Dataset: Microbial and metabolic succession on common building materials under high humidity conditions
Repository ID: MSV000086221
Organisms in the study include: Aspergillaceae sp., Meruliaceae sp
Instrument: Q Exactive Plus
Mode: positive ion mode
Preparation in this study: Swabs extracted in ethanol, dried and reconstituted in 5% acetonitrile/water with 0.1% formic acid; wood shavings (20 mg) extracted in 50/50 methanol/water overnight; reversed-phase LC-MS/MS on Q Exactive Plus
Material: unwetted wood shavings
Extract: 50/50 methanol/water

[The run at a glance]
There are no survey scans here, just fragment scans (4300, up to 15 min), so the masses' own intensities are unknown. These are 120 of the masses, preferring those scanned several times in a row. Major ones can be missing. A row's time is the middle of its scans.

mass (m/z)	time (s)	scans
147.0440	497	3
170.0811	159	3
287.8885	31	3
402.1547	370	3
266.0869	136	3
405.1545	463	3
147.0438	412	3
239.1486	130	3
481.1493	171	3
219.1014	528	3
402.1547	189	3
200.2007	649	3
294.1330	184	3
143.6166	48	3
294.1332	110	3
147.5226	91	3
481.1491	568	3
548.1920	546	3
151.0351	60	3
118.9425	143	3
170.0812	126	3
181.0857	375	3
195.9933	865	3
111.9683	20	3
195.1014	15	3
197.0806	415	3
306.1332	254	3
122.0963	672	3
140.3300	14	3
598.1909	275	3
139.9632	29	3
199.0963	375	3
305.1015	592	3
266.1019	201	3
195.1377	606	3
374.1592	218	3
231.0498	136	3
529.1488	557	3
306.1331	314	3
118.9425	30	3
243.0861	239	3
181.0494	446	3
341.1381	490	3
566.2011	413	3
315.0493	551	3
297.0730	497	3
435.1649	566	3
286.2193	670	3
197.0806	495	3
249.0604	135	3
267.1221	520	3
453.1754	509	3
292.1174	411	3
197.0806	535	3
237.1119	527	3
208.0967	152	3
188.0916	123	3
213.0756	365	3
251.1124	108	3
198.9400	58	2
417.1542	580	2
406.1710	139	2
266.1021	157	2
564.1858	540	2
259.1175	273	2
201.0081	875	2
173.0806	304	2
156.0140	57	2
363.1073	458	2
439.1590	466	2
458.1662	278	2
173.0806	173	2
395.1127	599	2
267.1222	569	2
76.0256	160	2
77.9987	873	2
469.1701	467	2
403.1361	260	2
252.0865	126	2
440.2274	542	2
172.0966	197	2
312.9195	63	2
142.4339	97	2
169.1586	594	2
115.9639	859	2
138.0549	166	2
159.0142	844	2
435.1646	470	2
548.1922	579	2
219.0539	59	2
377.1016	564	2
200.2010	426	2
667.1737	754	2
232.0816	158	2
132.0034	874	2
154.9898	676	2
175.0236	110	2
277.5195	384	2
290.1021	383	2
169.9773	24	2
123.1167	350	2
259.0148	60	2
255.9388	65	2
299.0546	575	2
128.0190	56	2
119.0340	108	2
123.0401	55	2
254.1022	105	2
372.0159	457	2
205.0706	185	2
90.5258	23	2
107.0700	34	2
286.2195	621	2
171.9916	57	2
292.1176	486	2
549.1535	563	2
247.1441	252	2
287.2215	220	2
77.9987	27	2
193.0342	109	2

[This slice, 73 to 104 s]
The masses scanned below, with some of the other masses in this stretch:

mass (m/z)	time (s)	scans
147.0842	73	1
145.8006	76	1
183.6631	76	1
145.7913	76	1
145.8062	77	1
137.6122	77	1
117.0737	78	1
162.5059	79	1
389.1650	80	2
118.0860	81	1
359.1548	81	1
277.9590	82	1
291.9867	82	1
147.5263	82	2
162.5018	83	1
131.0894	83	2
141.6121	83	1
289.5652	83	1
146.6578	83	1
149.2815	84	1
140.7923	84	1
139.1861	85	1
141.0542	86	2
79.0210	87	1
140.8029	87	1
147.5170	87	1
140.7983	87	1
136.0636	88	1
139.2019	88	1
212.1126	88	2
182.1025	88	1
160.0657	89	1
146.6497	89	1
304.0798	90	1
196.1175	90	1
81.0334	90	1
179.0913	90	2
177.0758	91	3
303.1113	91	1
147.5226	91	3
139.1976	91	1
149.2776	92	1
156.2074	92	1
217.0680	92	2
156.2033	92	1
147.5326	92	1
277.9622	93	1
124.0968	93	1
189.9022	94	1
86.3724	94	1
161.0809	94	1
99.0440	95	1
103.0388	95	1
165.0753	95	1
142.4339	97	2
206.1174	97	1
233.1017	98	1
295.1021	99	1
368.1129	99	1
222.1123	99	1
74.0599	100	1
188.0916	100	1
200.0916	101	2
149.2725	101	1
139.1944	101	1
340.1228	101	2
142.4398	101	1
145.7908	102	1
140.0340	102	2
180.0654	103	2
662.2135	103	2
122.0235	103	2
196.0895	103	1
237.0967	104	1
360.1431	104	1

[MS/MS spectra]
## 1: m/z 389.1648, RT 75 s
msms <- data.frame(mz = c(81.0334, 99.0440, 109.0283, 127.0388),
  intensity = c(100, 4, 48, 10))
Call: Composition C14H29O12+; not identified further.

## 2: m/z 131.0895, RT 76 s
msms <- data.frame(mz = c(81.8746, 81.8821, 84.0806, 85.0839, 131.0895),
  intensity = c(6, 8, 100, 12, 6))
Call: Tentatively Pipecolic acid, O=C(O)C1CCCCN1 (C6H11NO2, [M+H]+). What was isolated is the M+1 isotope of that ion.

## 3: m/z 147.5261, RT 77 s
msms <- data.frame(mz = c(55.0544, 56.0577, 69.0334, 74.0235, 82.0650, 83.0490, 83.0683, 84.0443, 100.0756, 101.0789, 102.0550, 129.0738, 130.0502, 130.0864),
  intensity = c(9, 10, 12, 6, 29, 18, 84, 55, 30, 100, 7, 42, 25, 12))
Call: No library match. Formula: undetermined.

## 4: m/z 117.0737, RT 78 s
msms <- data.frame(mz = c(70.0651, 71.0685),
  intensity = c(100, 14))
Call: Tentatively Proline, O=C(O)C1CCCN1 (C5H9NO2, [M+H]+). What was isolated is the M+1 isotope of that ion.

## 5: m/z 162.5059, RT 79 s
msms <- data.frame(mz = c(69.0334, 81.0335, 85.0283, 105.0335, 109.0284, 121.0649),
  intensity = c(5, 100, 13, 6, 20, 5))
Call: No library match. Formula: undetermined.

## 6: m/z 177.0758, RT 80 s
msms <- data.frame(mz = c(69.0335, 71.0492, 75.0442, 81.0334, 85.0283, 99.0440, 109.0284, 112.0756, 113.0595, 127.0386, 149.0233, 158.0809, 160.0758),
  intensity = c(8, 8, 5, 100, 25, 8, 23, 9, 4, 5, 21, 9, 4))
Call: Likely formula C7H12O5 ([M+H]+, ion C7H13O5+).
Ranked candidates for C7H12O5 [M+H]+: 5-methoxy-7-oxabicyclo[4.1.0]heptane-2,3,4-triol, COC1C(O)C(O)C(O)C2OC12, p=0.13; not listed, p=0.87

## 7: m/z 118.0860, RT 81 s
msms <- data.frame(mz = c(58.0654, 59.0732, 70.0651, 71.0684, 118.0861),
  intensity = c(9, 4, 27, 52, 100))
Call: Composition C5H12NO2+; not identified further.

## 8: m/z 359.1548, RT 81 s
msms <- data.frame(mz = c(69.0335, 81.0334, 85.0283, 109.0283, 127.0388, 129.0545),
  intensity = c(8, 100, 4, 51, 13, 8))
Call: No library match. Candidate ion formulas, none certain: C13H27O11+ 0.73. The first would be C13H26O11 as [M+H]+. Fragments with one fitting formula: 129.0545 C6H9O3+, 127.0388 C6H7O3+, 109.0283 C6H5O2+, 81.0334 C5H5O+, 69.0335 C4H5O+.

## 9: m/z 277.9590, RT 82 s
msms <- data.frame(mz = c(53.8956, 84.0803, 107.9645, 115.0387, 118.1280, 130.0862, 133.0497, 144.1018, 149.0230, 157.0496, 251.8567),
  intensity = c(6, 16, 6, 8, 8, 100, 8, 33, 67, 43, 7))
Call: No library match. Formula: undetermined.

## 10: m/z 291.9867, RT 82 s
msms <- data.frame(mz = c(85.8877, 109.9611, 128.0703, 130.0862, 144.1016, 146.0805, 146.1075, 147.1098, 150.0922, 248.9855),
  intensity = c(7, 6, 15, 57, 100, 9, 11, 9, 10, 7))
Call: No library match. Formula: undetermined.

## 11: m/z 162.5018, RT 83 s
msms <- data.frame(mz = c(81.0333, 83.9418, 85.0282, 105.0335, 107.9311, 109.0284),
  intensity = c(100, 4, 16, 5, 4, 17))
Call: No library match. Formula: undetermined.

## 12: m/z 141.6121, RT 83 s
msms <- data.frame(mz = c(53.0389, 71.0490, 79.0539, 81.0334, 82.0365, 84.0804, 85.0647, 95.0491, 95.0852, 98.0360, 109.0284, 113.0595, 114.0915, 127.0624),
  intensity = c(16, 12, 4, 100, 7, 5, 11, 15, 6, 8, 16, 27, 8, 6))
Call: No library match. Formula: undetermined.

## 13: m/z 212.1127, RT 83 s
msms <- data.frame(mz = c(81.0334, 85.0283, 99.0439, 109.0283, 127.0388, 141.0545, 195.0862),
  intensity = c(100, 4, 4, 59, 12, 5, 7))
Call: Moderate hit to Quebrachitol, COC1C(O)C(O)C(O)C(O)C1O; C7H14O6 as [M+NH4]+. The formula is firmer than the structure.

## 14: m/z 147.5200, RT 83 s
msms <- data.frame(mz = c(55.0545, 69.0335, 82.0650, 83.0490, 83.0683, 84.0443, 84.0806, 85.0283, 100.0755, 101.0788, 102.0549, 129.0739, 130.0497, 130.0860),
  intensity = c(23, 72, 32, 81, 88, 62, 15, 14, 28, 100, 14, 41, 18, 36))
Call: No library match. Formula: undetermined.

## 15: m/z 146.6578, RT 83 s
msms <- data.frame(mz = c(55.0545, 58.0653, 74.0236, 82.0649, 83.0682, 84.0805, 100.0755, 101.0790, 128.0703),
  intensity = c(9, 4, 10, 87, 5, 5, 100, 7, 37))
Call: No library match. Formula: undetermined.

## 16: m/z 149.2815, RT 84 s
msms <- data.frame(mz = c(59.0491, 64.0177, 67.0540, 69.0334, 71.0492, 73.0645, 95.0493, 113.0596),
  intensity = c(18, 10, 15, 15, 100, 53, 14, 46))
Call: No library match. Formula: undetermined.

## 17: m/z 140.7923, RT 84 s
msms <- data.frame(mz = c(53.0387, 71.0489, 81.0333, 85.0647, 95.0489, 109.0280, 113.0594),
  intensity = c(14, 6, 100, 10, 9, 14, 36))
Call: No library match. Formula: undetermined.

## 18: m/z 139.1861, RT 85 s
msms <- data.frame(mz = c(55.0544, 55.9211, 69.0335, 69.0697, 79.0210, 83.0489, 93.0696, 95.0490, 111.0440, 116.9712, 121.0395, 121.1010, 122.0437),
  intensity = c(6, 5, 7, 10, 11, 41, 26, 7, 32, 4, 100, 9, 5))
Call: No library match. Formula: undetermined.

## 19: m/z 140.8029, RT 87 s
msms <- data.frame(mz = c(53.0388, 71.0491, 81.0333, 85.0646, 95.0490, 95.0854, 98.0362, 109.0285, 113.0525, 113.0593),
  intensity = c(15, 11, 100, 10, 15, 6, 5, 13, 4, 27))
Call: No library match. Formula: undetermined.

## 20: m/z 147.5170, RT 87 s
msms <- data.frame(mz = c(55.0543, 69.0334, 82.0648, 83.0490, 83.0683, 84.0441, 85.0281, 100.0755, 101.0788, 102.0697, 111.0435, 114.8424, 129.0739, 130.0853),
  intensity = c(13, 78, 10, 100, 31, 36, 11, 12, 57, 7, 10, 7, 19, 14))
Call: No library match. Formula: undetermined.

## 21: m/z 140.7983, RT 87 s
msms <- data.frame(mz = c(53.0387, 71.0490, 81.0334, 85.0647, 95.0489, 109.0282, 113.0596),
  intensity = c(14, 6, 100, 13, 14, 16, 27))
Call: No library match. Formula: undetermined.

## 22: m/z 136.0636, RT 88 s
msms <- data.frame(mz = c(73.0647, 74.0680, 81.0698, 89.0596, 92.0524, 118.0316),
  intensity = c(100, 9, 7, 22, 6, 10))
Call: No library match. Formula: undetermined. Fragments with one fitting formula: 73.0647 C4H9O+.

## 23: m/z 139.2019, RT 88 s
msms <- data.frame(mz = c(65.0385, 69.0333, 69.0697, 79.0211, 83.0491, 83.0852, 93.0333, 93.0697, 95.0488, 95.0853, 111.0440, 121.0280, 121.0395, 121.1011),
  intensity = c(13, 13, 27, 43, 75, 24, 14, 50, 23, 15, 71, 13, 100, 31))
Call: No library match. Formula: undetermined.

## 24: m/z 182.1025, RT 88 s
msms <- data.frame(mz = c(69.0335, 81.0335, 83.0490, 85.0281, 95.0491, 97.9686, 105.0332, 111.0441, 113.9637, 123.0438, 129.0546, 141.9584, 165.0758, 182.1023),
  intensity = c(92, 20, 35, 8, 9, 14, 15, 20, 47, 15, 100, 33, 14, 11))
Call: Likely formula C6H12O5 ([M+NH4]+, ion C6H16NO5+).
Ranked candidates for C6H12O5 [M+NH4]+: 1,5-anhydro-glucitol, OCC1OCC(O)C(O)C1O, p=0.09; Arabino-2-deoxyhexose, OCC1OC(O)CC(O)C1O, p=0.05; not listed, p=0.86

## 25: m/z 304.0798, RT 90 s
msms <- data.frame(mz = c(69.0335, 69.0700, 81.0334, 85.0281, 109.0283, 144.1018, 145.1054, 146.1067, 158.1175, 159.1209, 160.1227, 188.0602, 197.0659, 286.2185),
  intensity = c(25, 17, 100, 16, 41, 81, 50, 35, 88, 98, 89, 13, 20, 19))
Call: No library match. Formula: undetermined. Fragments with one fitting formula: 144.1018 C7H14NO2+, 109.0283 C6H5O2+, 81.0334 C5H5O+, 69.0700 C5H9+, 69.0335 C4H5O+.

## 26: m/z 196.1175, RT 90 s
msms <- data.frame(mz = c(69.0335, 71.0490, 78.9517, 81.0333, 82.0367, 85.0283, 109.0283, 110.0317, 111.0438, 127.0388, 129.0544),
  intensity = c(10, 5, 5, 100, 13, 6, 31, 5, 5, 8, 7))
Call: Tentative composition C7H18NO5+.

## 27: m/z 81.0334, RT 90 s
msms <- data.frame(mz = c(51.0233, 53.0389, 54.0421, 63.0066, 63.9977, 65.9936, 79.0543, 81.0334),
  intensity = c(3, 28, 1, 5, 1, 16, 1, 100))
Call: Composition C5H5O+; not identified further. May be an in-source fragment.

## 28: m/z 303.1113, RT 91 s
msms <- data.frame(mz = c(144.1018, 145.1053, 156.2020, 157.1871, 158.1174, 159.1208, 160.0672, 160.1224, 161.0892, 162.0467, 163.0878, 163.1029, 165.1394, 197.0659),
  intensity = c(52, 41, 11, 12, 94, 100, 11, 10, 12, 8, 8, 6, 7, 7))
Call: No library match. Formula: undetermined. Fragments with one fitting formula: 158.1174 C8H16NO2+, 144.1018 C7H14NO2+.

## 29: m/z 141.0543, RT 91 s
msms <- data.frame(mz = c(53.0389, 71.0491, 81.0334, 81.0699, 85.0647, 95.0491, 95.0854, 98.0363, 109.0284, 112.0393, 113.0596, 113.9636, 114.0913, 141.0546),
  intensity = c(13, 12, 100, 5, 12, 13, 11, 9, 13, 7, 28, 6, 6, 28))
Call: Likely formula C7H8O3 ([M+H]+, ion C7H9O3+).

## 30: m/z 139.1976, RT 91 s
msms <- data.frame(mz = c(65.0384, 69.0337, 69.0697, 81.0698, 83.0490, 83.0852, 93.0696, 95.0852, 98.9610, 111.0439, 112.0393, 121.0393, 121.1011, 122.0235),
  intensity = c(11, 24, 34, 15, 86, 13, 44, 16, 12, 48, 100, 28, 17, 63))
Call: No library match. Formula: undetermined.

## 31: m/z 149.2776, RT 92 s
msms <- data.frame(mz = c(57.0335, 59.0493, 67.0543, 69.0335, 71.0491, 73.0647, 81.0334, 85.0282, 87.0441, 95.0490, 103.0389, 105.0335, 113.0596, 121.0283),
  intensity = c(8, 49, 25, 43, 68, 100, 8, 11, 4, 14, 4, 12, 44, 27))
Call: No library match. Formula: undetermined.

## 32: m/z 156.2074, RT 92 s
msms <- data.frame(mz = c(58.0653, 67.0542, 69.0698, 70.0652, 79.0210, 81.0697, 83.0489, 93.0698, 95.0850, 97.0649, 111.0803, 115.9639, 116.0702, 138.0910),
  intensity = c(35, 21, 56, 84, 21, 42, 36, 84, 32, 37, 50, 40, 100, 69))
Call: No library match. Formula: undetermined.

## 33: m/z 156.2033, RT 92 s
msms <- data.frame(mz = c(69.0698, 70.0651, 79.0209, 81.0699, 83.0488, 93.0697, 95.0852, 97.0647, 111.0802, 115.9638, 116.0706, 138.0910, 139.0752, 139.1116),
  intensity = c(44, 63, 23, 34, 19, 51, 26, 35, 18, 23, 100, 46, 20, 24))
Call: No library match. Formula: undetermined.

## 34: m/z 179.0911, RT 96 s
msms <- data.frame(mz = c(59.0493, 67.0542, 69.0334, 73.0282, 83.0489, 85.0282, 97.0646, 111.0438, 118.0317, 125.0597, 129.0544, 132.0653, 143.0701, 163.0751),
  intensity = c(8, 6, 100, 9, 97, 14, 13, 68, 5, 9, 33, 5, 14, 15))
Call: Likely formula C7H14O5 ([M+H]+, ion C7H15O5+).

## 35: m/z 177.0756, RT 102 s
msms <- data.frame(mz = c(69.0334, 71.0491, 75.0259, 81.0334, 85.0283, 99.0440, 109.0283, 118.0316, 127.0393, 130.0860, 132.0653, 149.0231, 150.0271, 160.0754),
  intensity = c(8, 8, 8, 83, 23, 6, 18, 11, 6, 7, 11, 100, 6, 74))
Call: Composition C7H13O5+; not identified further. Another ion of the same compound would help confirm this. Much of the strong signal is not assigned to this ion.

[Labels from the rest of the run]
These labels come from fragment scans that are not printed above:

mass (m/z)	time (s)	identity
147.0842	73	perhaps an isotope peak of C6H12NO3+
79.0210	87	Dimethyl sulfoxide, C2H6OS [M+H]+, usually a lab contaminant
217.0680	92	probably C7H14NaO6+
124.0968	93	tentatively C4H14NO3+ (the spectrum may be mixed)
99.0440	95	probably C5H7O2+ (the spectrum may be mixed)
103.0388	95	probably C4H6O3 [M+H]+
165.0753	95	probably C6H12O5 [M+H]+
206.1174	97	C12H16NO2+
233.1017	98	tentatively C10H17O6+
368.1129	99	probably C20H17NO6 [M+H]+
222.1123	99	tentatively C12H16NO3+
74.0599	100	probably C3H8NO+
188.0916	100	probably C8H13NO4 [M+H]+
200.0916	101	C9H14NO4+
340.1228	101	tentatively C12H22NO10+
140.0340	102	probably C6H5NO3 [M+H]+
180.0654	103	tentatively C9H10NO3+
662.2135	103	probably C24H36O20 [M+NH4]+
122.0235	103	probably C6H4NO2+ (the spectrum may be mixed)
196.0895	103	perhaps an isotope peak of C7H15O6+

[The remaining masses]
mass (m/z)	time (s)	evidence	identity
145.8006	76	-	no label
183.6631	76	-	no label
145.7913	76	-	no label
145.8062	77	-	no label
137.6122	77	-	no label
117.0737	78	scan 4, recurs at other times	perhaps an isotope peak of C5H10NO2+ (perhaps background, or a peak's tail)
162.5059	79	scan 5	no label
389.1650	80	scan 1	C14H29O12+
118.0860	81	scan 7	probably C5H12NO2+
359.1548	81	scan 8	no label
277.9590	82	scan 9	no label
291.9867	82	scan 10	no label
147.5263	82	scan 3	no label
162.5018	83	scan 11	no label
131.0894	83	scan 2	perhaps an isotope peak of C6H12NO2+
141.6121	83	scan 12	no label
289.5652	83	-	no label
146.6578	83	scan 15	no label
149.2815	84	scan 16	no label
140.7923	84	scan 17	no label
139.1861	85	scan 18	no label
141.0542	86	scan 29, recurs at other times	probably C7H8O3 [M+H]+ (perhaps background, or a peak's tail)
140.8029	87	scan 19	no label
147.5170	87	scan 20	no label
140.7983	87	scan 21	no label
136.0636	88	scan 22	no label
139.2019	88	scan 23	no label
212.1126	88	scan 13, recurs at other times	tentatively Quebrachitol or an isomer, C7H14O6 [M+NH4]+ (perhaps background, or a peak's tail)
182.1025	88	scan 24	probably C6H12O5 [M+NH4]+
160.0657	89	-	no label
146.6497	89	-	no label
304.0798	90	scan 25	no label
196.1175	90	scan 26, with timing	probably [M+NH4]+ of the molecule that gives 179.0913 (C7H14O5)
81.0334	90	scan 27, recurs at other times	probably C5H5O+ (perhaps background, or a peak's tail)
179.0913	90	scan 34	probably C7H14O5 [M+H]+
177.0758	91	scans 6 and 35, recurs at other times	probably C7H12O5 [M+H]+ (perhaps background, or a peak's tail)
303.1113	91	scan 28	no label
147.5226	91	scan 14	no label
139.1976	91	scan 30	no label
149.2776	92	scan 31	no label
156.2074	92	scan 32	no label
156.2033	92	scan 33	no label
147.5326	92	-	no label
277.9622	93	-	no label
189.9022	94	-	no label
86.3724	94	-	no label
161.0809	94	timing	probably [M+H-H2O]+ of the molecule that gives 179.0913 (C7H14O5)
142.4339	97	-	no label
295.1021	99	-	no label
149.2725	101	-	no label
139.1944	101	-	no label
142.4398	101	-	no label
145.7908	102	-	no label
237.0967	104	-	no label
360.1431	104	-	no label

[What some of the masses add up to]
- At 90 s, 3 masses probably come from one molecule, C7H14O5: 179.0913 [M+H]+, 196.1175 [M+NH4]+ and 161.0809 [M+H-H2O]+.